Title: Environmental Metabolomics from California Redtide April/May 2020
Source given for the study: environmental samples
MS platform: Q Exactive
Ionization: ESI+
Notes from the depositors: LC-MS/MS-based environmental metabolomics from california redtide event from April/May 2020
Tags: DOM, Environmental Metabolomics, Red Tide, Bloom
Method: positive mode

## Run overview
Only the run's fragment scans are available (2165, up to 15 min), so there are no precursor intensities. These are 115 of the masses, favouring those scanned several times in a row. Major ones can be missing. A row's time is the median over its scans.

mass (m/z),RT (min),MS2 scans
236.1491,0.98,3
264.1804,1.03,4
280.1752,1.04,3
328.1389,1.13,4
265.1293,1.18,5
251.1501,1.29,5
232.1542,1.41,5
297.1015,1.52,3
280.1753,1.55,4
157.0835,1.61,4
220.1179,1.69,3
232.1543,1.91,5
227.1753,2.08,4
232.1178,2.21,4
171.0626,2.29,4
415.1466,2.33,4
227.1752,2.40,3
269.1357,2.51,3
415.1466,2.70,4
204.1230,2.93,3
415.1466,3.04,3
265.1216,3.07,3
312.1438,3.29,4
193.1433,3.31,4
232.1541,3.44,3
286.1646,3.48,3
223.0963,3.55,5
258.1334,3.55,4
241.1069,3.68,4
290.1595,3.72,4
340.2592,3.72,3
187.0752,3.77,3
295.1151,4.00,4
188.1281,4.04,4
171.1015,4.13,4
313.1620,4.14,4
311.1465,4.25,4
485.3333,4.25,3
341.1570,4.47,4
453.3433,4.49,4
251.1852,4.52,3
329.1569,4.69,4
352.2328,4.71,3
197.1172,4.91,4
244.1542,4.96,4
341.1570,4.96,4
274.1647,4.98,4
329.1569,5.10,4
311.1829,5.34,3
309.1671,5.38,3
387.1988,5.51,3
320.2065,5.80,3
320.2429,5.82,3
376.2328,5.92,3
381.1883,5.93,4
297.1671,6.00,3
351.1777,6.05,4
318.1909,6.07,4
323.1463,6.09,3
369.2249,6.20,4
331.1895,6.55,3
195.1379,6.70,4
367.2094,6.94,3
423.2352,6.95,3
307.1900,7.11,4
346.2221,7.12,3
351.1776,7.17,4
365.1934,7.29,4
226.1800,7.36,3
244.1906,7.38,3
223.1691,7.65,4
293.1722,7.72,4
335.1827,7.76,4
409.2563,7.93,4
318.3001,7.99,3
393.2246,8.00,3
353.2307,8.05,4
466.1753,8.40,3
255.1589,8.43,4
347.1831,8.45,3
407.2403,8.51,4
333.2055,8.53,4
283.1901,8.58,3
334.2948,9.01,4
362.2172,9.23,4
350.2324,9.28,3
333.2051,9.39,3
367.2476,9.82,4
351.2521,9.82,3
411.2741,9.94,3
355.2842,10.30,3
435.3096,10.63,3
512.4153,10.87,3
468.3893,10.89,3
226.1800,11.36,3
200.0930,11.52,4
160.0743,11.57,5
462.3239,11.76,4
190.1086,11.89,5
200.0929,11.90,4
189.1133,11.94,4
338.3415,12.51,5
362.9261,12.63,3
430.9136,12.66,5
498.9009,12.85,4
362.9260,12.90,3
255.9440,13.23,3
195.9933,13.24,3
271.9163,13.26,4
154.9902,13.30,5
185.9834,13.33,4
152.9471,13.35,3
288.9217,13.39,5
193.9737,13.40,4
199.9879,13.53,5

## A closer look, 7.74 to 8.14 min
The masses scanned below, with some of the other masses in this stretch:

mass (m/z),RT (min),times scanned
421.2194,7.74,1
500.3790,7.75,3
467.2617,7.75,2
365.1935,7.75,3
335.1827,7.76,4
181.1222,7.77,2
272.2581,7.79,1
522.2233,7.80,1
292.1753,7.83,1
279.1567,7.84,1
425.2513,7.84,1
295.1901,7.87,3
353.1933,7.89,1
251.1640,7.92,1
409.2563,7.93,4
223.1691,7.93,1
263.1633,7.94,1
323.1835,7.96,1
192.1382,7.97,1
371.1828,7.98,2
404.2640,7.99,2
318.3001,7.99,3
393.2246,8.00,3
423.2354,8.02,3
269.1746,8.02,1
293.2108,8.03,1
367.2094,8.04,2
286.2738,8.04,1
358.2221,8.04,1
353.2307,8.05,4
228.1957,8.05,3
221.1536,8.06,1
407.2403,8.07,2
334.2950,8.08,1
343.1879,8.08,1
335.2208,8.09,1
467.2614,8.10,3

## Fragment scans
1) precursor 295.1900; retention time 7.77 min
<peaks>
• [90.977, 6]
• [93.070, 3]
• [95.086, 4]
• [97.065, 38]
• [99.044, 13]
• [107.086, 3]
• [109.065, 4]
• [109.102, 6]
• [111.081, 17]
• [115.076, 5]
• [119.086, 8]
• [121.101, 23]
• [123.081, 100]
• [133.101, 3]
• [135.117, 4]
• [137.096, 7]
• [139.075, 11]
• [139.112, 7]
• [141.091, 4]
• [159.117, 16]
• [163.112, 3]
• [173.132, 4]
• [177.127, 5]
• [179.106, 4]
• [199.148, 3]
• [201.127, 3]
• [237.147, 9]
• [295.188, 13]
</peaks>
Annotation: The ion is C17H27O4+.
Peak formulas, by exact mass: 97.065 C6H9O+ (C11H18O3 lost); 99.044 C5H7O2+ (C12H20O2 lost); 109.065 C7H9O+ (C10H18O3 lost); 109.102 C8H13+ (C9H14O4 lost); 111.081 C7H11O+ (C10H16O3 lost); 115.076 C6H11O2+ (C11H16O2 lost); 119.086 C9H11+ (C8H16O4 lost); 135.117 C10H15+ (C7H12O4 lost); 139.075 C8H11O2+ (C9H16O2 lost); 139.112 C9H15O+ (C8H12O3 lost); 159.117 C12H15+ (C5H12O4 lost); 177.127 C12H17O+ (C5H10O3 lost)

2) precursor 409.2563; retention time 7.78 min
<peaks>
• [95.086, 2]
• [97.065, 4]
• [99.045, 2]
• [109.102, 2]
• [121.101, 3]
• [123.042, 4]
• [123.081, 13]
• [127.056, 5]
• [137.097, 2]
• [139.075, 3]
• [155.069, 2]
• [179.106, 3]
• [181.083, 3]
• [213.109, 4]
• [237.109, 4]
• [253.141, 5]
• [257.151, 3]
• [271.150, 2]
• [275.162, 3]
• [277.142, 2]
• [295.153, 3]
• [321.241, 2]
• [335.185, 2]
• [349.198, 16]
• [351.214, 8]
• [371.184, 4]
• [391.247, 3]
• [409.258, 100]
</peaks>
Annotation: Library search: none. No confident formula. Losses from the precursor: H2O to 391.247. Low-mass fragments fit 109.102 C8H13+, 99.045 C5H7O2+, 97.065 C6H9O+, 95.086 C7H11+.

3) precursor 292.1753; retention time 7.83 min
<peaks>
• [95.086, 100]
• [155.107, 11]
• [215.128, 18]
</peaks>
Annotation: The ion is C13H26NO6+. Class: Carboxylic acids and derivatives.
Peak formulas, by exact mass: 95.086 C7H11+ (C6H15NO6 lost); 155.107 C9H15O2+ (C4H11NO4 lost); 215.128 C11H19O4+ (C2H7NO2 lost)

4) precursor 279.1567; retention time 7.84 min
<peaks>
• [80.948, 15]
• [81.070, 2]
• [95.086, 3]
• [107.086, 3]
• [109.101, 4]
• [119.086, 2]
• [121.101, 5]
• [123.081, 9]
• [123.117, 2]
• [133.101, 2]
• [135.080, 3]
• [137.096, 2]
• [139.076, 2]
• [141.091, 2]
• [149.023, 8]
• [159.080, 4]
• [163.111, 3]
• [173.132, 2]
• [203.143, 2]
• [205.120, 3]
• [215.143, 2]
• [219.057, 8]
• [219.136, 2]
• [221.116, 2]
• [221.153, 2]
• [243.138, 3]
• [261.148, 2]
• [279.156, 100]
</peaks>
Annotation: Ion C14H24NaO4+, likely [M+Na]+ of C14H24O4; structure open. This ion alone may not settle the call.
Peak formulas, by exact mass: 81.070 C6H9+ (C8H15NaO4 lost); 95.086 C7H11+ (C7H13NaO4 lost); 107.086 C8H11+ (C6H13NaO4 lost); 109.101 C8H13+ (C6H11NaO4 lost); 119.086 C9H11+; 123.117 C9H15+ (C5H9NaO4 lost); 133.101 C10H13+; 135.080 C9H11O+; 139.076 C8H11O2+ (C6H13NaO2 lost); 141.091 C8H13O2+ (C6H11NaO2 lost); 159.080 C11H11O+; 163.111 C11H15O+; 173.132 C13H17+; 203.143 C14H19O+; 205.120 C11H18NaO2+ (C3H6O2 lost); 219.136 C12H20NaO2+ (C2H4O2 lost); 221.153 C12H22NaO2+ (C2H2O2 lost); 279.156 precursor

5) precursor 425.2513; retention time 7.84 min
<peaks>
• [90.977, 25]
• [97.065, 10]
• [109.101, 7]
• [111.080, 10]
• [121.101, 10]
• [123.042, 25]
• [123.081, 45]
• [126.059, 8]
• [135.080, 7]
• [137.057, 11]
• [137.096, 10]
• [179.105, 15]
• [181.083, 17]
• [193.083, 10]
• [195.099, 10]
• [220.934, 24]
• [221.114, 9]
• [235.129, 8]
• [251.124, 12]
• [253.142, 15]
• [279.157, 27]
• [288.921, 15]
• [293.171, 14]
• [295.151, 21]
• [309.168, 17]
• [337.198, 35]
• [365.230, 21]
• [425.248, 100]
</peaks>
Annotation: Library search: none. No confident formula. Losses from the precursor: C2H4O2 to 365.230. Low-mass fragments fit 111.080 C7H11O+, 109.101 C8H13+, 97.065 C6H9O+.

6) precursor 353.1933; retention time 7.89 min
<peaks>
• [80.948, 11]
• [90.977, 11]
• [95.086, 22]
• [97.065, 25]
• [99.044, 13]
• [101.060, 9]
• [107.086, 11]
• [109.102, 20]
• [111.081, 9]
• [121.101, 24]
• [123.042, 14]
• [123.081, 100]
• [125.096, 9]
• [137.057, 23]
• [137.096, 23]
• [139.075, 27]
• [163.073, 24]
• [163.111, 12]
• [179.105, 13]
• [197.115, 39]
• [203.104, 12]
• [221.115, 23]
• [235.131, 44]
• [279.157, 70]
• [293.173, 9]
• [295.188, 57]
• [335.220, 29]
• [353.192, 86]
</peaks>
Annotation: Ion formula probably C17H30NaO6+. This ion alone may not settle the call.
Peak formulas, by exact mass: 95.086 C7H11+; 97.065 C6H9O+; 99.044 C5H7O2+; 101.060 C5H9O2+; 107.086 C8H11+; 109.102 C8H13+; 111.081 C7H11O+; 123.042 C5H8NaO2+; 125.096 C8H13O+; 137.057 C6H10NaO2+; 139.075 C8H11O2+; 163.073 C8H12NaO2+ (C9H18O4 lost); 163.111 C11H15O+; 179.105 C9H16NaO2+ (C8H14O4 lost); 197.115 C9H18NaO3+ (C8H12O3 lost); 203.104 C11H16NaO2+ (C6H14O4 lost); 221.115 C11H18NaO3+ (C6H12O3 lost); 235.131 C12H20NaO3+ (C5H10O3 lost); 279.157 C14H24NaO4+ (C3H6O2 lost); 293.173 C15H26NaO4+ (C2H4O2 lost); 353.192 precursor

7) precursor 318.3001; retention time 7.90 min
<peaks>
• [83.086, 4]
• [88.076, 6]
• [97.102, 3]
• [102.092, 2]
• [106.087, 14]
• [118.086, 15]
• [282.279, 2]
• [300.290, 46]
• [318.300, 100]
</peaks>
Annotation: The ion is C18H40NO3+.

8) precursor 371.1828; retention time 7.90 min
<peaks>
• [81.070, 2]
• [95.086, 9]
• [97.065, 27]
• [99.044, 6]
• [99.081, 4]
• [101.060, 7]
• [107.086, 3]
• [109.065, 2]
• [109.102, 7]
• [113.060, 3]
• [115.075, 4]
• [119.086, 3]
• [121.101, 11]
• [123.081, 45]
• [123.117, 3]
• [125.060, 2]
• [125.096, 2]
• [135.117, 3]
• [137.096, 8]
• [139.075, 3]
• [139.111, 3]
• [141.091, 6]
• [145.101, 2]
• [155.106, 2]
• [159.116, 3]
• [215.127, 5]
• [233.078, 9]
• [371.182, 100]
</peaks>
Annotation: Ion C20H28NaO5+, likely [M+Na]+ of C20H28O5; structure open.
Peak formulas, by exact mass: 81.070 C6H9+; 95.086 C7H11+; 97.065 C6H9O+; 99.044 C5H7O2+; 99.081 C6H11O+; 101.060 C5H9O2+; 107.086 C8H11+; 109.065 C7H9O+; 109.102 C8H13+; 113.060 C6H9O2+; 115.075 C6H11O2+; 119.086 C9H11+; 123.117 C9H15+; 125.060 C7H9O2+; 125.096 C8H13O+; 135.117 C10H15+; 139.075 C8H11O2+; 139.111 C9H15O+; 141.091 C8H13O2+; 145.101 C11H13+; 155.106 C9H15O2+; 159.116 C12H15+; 233.078 C11H14NaO4+ (C9H14O lost); 371.182 precursor

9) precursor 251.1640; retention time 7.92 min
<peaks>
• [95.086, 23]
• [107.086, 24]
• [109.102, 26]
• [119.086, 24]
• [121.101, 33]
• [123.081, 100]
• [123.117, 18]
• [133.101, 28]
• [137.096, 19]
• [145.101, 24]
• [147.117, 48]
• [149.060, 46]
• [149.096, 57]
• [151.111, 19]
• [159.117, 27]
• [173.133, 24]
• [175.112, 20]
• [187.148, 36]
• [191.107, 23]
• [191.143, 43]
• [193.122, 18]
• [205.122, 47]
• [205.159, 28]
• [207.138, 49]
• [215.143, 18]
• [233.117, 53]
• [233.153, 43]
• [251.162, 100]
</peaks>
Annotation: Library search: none. No confident formula. Losses from the precursor: H2O to 233.153, C2H6O to 205.122, C2H4O2 to 191.143, CH2O2 + H2O to 187.148. Low-mass fragments fit 173.133 C13H17+, 159.117 C12H15+, 147.117 C11H15+, 145.101 C11H13+, 133.101 C10H13+, 123.117 C9H15+, 119.086 C9H11+, 109.102 C8H13+, 107.086 C8H11+, 95.086 C7H11+.

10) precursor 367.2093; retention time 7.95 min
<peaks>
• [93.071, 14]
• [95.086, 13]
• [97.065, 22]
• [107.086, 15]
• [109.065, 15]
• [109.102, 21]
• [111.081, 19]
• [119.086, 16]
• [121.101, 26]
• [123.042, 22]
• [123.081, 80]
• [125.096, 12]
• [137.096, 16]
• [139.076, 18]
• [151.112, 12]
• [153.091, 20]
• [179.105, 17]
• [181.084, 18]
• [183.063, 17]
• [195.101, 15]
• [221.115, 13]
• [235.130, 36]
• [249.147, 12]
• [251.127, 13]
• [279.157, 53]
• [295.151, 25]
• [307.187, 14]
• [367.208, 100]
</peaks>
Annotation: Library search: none. Formula candidates: C18H32NaO6+ 0.08. Low-mass fragments fit 151.112 C10H15O+, 125.096 C8H13O+, 119.086 C9H11+, 111.081 C7H11O+, 109.102 C8H13+, 109.065 C7H9O+, 107.086 C8H11+, 97.065 C6H9O+, 95.086 C7H11+, 93.071 C7H9+.

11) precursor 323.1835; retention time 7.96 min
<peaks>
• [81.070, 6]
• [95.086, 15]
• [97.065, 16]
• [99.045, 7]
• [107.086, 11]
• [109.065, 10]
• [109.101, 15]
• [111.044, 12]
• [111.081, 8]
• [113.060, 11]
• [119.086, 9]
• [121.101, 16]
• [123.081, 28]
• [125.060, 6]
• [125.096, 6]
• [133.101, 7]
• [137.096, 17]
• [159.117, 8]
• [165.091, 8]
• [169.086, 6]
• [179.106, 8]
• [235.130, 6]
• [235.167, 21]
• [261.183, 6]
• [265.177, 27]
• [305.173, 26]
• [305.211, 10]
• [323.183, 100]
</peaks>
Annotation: Ion formula probably C16H28NaO5+.
Peak formulas, by exact mass: 81.070 C6H9+; 95.086 C7H11+; 97.065 C6H9O+; 99.045 C5H7O2+; 107.086 C8H11+; 109.065 C7H9O+; 109.101 C8H13+; 111.044 C6H7O2+; 111.081 C7H11O+; 113.060 C6H9O2+; 119.086 C9H11+; 125.060 C7H9O2+ (C9H19NaO3 lost); 125.096 C8H13O+ (C8H15NaO4 lost); 133.101 C10H13+; 159.117 C12H15+; 165.091 C10H13O2+; 169.086 C9H13O3+ (C7H15NaO2 lost); 179.106 C11H15O2+; 235.167 C13H24NaO2+ (C3H4O3 lost); 261.183 C15H26NaO2+ (CH2O3 lost); 305.173 C16H26NaO4+ (H2O lost); 323.183 precursor

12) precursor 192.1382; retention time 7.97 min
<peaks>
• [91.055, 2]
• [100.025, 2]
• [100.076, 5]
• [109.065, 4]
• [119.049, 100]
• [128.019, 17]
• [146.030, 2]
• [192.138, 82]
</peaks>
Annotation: The ion is C12H18NO+. Class: Benzene and substituted derivatives.
Peak formulas, by exact mass: 100.076 C5H10NO+ (C7H8 lost); 119.049 C8H7O+ (C4H11N lost); 192.138 precursor

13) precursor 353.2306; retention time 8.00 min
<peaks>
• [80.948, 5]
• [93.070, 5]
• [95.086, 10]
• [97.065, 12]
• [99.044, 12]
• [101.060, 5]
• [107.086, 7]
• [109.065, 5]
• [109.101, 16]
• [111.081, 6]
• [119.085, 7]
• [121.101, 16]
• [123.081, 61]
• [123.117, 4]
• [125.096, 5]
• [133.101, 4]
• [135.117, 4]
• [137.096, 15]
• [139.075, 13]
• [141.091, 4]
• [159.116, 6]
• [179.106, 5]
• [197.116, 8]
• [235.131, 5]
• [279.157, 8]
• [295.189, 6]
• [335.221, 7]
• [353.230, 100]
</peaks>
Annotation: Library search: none. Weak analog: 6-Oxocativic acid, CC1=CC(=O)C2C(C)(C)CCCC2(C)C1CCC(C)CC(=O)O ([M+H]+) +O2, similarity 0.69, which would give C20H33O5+. Formula candidates: C18H34NaO5+ 0.15. Losses from the precursor: H2O to 335.221. Low-mass fragments fit 141.091 C8H13O2+, 135.117 C10H15+, 125.096 C8H13O+, 119.085 C9H11+, 111.081 C7H11O+, 109.101 C8H13+, 109.065 C7H9O+, 107.086 C8H11+, 101.060 C5H9O2+, 99.044 C5H7O2+, 97.065 C6H9O+, 95.086 C7H11+, 93.070 C7H9+.

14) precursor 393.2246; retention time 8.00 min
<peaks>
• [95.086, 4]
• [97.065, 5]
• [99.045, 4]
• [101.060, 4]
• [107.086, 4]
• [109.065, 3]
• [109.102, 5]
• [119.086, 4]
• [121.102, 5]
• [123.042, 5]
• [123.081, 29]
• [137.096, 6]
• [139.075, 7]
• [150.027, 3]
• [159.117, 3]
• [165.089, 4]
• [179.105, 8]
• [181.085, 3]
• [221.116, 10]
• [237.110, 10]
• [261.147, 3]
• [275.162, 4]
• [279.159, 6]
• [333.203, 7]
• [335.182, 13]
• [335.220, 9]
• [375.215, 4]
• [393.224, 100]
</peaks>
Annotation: Ion C20H34NaO6+, likely [M+Na]+ of C20H34O6; structure open.
Peak formulas, by exact mass: 95.086 C7H11+; 97.065 C6H9O+; 99.045 C5H7O2+; 101.060 C5H9O2+; 107.086 C8H11+; 109.065 C7H9O+; 109.102 C8H13+; 119.086 C9H11+; 123.042 C5H8NaO2+; 139.075 C8H11O2+; 159.117 C12H15+; 165.089 C8H14NaO2+; 179.105 C9H16NaO2+; 181.085 C8H14NaO3+; 221.116 C11H18NaO3+ (C9H16O3 lost); 237.110 C11H18NaO4+ (C9H16O2 lost); 261.147 C14H22NaO3+ (C6H12O3 lost); 275.162 C15H24NaO3+ (C5H10O3 lost); 335.220 C18H32NaO4+ (C2H2O2 lost); 375.215 C20H32NaO5+ (H2O lost); 393.224 precursor

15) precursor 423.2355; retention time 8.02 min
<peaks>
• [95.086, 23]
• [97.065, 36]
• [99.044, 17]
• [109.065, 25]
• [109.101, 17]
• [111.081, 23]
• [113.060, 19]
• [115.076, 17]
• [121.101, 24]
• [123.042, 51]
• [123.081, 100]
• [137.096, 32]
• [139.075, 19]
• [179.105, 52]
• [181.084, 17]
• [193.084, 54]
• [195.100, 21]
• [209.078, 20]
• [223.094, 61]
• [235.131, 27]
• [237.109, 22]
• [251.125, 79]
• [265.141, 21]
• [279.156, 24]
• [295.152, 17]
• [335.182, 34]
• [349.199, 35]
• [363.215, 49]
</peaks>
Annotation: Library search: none. No confident formula. Losses from the precursor: C2H4O2 to 363.215. Low-mass fragments fit 115.076 C6H11O2+, 113.060 C6H9O2+, 111.081 C7H11O+, 109.101 C8H13+, 109.065 C7H9O+, 99.044 C5H7O2+, 97.065 C6H9O+, 95.086 C7H11+.

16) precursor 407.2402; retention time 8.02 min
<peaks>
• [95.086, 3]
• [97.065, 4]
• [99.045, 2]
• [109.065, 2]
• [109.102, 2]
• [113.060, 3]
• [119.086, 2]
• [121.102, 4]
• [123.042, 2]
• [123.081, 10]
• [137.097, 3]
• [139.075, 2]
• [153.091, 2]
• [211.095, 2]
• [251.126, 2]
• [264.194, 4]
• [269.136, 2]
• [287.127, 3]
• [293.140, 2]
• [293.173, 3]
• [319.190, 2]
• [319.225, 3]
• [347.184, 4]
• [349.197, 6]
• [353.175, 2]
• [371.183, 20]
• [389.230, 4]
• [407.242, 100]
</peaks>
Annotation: Ion formula probably C21H36NaO6+.
Peak formulas, by exact mass: 95.086 C7H11+; 97.065 C6H9O+; 99.045 C5H7O2+; 109.065 C7H9O+; 109.102 C8H13+; 113.060 C6H9O2+; 119.086 C9H11+; 123.042 C5H8NaO2+; 153.091 C9H13O2+; 211.095 C9H16NaO4+ (C12H20O2 lost); 251.126 C12H20NaO4+ (C9H16O2 lost); 269.136 C12H22NaO5+ (C9H14O lost); 293.173 C15H26NaO4+ (C6H10O2 lost); 319.190 C17H28NaO4+ (C4H8O2 lost); 319.225 C18H32NaO3+ (C3H4O3 lost); 347.184 C18H28NaO5+ (C3H8O lost); 389.230 C21H34NaO5+ (H2O lost); 407.242 precursor

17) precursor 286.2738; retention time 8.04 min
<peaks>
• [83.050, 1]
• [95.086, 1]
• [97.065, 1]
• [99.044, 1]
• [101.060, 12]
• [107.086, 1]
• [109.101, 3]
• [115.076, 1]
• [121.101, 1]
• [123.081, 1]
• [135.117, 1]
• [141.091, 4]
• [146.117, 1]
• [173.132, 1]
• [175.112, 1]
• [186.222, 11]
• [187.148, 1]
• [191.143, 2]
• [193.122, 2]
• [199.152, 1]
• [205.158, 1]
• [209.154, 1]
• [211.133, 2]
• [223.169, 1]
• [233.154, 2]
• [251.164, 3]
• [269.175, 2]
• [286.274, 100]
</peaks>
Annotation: Ion formula probably C17H36NO2+. The call may need more than this one scan.
Peak formulas, by exact mass: 83.050 C5H7O+; 95.086 C7H11+; 97.065 C6H9O+; 99.044 C5H7O2+; 101.060 C5H9O2+ (C12H27N lost); 107.086 C8H11+; 109.101 C8H13+; 115.076 C6H11O2+ (C11H25N lost); 135.117 C10H15+; 141.091 C8H13O2+; 146.117 C7H16NO2+ (C10H20 lost); 186.222 C12H28N+ (C5H8O2 lost); 286.274 precursor
Structure candidates for C17H36NO2 [M]+, most likely first: CCCCCCCC[N+](C)(C)CCCCCCC(=O)O (in silico) 0.10; other 0.90

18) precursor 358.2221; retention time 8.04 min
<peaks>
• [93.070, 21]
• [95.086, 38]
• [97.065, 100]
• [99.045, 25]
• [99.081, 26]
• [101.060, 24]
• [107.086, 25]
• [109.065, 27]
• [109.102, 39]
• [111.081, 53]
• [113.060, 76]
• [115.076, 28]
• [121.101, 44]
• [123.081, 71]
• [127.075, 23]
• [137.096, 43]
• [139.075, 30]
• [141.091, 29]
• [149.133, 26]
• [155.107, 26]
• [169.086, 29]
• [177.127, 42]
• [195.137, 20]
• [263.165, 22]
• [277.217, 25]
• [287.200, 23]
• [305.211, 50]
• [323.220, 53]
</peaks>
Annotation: Ion C18H32NO6+, likely [M+NH4]+ of C18H28O6; structure open.
Peak formulas, by exact mass: 93.070 C7H9+; 95.086 C7H11+; 97.065 C6H9O+; 99.045 C5H7O2+; 99.081 C6H11O+; 101.060 C5H9O2+; 107.086 C8H11+; 109.065 C7H9O+; 109.102 C8H13+; 111.081 C7H11O+; 113.060 C6H9O2+; 115.076 C6H11O2+; 127.075 C7H11O2+; 139.075 C8H11O2+; 141.091 C8H13O2+; 149.133 C11H17+; 155.107 C9H15O2+; 169.086 C9H13O3+ (C9H19NO3 lost); 177.127 C12H17O+ (C6H15NO5 lost); 263.165 C16H23O3+

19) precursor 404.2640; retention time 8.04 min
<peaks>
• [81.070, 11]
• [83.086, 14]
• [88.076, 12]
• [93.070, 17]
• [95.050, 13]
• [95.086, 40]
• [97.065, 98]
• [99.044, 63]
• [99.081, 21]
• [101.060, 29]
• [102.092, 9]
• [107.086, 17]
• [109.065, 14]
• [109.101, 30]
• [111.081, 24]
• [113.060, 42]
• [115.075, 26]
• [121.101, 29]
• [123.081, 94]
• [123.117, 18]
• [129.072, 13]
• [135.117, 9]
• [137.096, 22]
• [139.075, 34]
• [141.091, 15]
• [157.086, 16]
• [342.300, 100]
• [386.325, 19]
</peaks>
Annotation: Ion C20H38NO7+, likely [M+NH4]+ of C20H34O7; structure open.
Peak formulas, by exact mass: 81.070 C6H9+; 83.086 C6H11+; 93.070 C7H9+; 95.050 C6H7O+; 95.086 C7H11+; 97.065 C6H9O+; 99.044 C5H7O2+; 99.081 C6H11O+; 101.060 C5H9O2+; 107.086 C8H11+; 109.065 C7H9O+; 109.101 C8H13+; 111.081 C7H11O+; 113.060 C6H9O2+; 115.075 C6H11O2+; 123.117 C9H15+; 135.117 C10H15+; 139.075 C8H11O2+; 141.091 C8H13O2+; 157.086 C8H13O3+

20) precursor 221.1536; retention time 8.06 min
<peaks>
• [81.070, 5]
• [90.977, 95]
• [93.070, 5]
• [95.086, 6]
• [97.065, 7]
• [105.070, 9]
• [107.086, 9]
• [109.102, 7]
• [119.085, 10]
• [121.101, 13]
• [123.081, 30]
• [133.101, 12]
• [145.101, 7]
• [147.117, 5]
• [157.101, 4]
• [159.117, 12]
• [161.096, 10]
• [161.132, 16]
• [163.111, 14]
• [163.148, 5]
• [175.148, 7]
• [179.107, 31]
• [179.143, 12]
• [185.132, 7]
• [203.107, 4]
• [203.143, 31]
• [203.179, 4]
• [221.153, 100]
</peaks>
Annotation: The ion is C14H21O2+.
Peak formulas, by exact mass: 81.070 C6H9+ (C8H12O2 lost); 93.070 C7H9+ (C7H12O2 lost); 95.086 C7H11+ (C7H10O2 lost); 97.065 C6H9O+ (C8H12O lost); 105.070 C8H9+ (C6H12O2 lost); 107.086 C8H11+ (C6H10O2 lost); 109.102 C8H13+ (C6H8O2 lost); 119.085 C9H11+ (C5H10O2 lost); 133.101 C10H13+ (C4H8O2 lost); 145.101 C11H13+ (C3H8O2 lost); 147.117 C11H15+ (C3H6O2 lost); 157.101 C12H13+; 159.117 C12H15+ (C2H6O2 lost); 161.096 C11H13O+ (C3H8O lost); 161.132 C12H17+ (C2H4O2 lost); 163.111 C11H15O+ (C3H6O lost); 163.148 C12H19+ (C2H2O2 lost); 175.148 C13H19+ (CH2O2 lost); 179.107 C11H15O2+ (C3H6 lost); 185.132 C14H17+ (2 H2O lost); 203.143 C14H19O+ (H2O lost); 221.153 precursor

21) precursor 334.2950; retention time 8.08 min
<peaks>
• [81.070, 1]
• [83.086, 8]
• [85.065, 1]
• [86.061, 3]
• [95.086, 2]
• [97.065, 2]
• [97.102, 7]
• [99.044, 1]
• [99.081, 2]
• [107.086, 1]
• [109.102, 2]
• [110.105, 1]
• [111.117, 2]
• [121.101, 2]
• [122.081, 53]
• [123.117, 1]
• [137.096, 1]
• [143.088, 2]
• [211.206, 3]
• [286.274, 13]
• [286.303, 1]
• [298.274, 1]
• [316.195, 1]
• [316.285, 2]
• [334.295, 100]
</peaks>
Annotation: The ion is C18H40NO4+.
Peak formulas, by exact mass: 83.086 C6H11+; 86.061 C4H8NO+; 95.086 C7H11+; 97.102 C7H13+; 122.081 C4H12NO3+; 334.295 precursor

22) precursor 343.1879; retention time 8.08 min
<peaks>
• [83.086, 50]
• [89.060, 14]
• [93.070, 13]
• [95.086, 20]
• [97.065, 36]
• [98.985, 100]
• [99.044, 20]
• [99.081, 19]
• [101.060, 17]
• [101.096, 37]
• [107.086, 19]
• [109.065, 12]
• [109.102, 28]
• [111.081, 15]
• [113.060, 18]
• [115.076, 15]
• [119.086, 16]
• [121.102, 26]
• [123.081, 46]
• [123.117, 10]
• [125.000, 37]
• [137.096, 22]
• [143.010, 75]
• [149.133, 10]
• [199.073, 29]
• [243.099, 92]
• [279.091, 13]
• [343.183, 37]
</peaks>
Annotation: Ion C14H32O7P+, likely [M+H]+ of C14H31O7P; structure open. This scan alone may not settle the call.
Peak formulas, by exact mass: 83.086 C6H11+; 89.060 C4H9O2+; 93.070 C7H9+; 95.086 C7H11+; 97.065 C6H9O+; 98.985 H4O4P+; 99.044 C5H7O2+; 99.081 C6H11O+; 101.060 C5H9O2+; 101.096 C6H13O+; 107.086 C8H11+; 109.065 C7H9O+; 109.102 C8H13+; 111.081 C7H11O+; 113.060 C6H9O2+; 115.076 C6H11O2+; 119.086 C9H11+; 123.117 C9H15+; 125.000 C2H6O4P+; 143.010 C2H8O5P+; 149.133 C11H17+; 199.073 C6H16O5P+ (C8H16O2 lost); 243.099 C8H20O6P+ (C6H12O lost)
Structure candidates for C14H31O7P [M+H]+, most likely first: bis(2-butoxyethyl) 2-hydroxyethyl phosphate, CCCCOCCOP(=O)(OCCO)OCCOCCCC 0.16; other 0.84

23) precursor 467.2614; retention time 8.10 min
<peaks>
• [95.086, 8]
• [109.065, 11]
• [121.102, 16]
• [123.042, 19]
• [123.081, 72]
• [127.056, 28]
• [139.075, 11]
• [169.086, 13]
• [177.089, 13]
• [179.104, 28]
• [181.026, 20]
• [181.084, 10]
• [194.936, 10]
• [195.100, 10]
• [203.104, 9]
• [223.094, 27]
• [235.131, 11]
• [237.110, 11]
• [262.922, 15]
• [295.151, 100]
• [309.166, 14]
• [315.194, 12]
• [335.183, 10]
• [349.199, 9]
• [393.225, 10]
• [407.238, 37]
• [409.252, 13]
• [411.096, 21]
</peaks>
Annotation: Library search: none. No confident formula. Low-mass fragments fit 109.065 C7H9O+, 95.086 C7H11+.

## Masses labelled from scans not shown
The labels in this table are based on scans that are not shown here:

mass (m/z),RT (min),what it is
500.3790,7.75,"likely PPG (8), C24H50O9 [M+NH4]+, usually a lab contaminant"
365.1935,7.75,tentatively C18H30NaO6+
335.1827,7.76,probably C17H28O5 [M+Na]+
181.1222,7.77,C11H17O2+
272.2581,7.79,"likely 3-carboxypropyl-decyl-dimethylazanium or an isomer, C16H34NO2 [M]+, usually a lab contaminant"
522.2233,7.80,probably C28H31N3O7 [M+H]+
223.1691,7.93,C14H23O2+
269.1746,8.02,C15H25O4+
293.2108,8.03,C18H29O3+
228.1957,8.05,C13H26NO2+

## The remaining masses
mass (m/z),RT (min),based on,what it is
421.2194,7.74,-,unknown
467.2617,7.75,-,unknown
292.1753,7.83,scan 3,C13H26NO6+
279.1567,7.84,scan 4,probably C14H24O4 [M+Na]+
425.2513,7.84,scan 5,unknown
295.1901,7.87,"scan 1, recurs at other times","C17H27O4+ (perhaps background, or a peak's tail)"
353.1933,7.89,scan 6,tentatively C17H30NaO6+
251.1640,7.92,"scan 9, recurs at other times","unknown (perhaps background, or a peak's tail)"
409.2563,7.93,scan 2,unknown
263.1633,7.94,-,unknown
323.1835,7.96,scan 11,tentatively C16H28NaO5+
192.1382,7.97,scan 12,C12H18NO+
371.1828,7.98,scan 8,probably C20H28O5 [M+Na]+
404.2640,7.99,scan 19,probably C20H34O7 [M+NH4]+
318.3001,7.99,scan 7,probably C18H40NO3+
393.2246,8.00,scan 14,probably C20H34O6 [M+Na]+
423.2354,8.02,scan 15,unknown
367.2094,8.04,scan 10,unknown
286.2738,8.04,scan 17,tentatively C17H36NO2+
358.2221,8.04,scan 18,probably C18H28O6 [M+NH4]+
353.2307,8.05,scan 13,unknown
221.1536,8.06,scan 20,C14H21O2+
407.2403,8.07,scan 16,tentatively C21H36NaO6+
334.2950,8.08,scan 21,C18H40NO4+
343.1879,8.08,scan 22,probably C14H31O7P [M+H]+
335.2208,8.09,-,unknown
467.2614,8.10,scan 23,unknown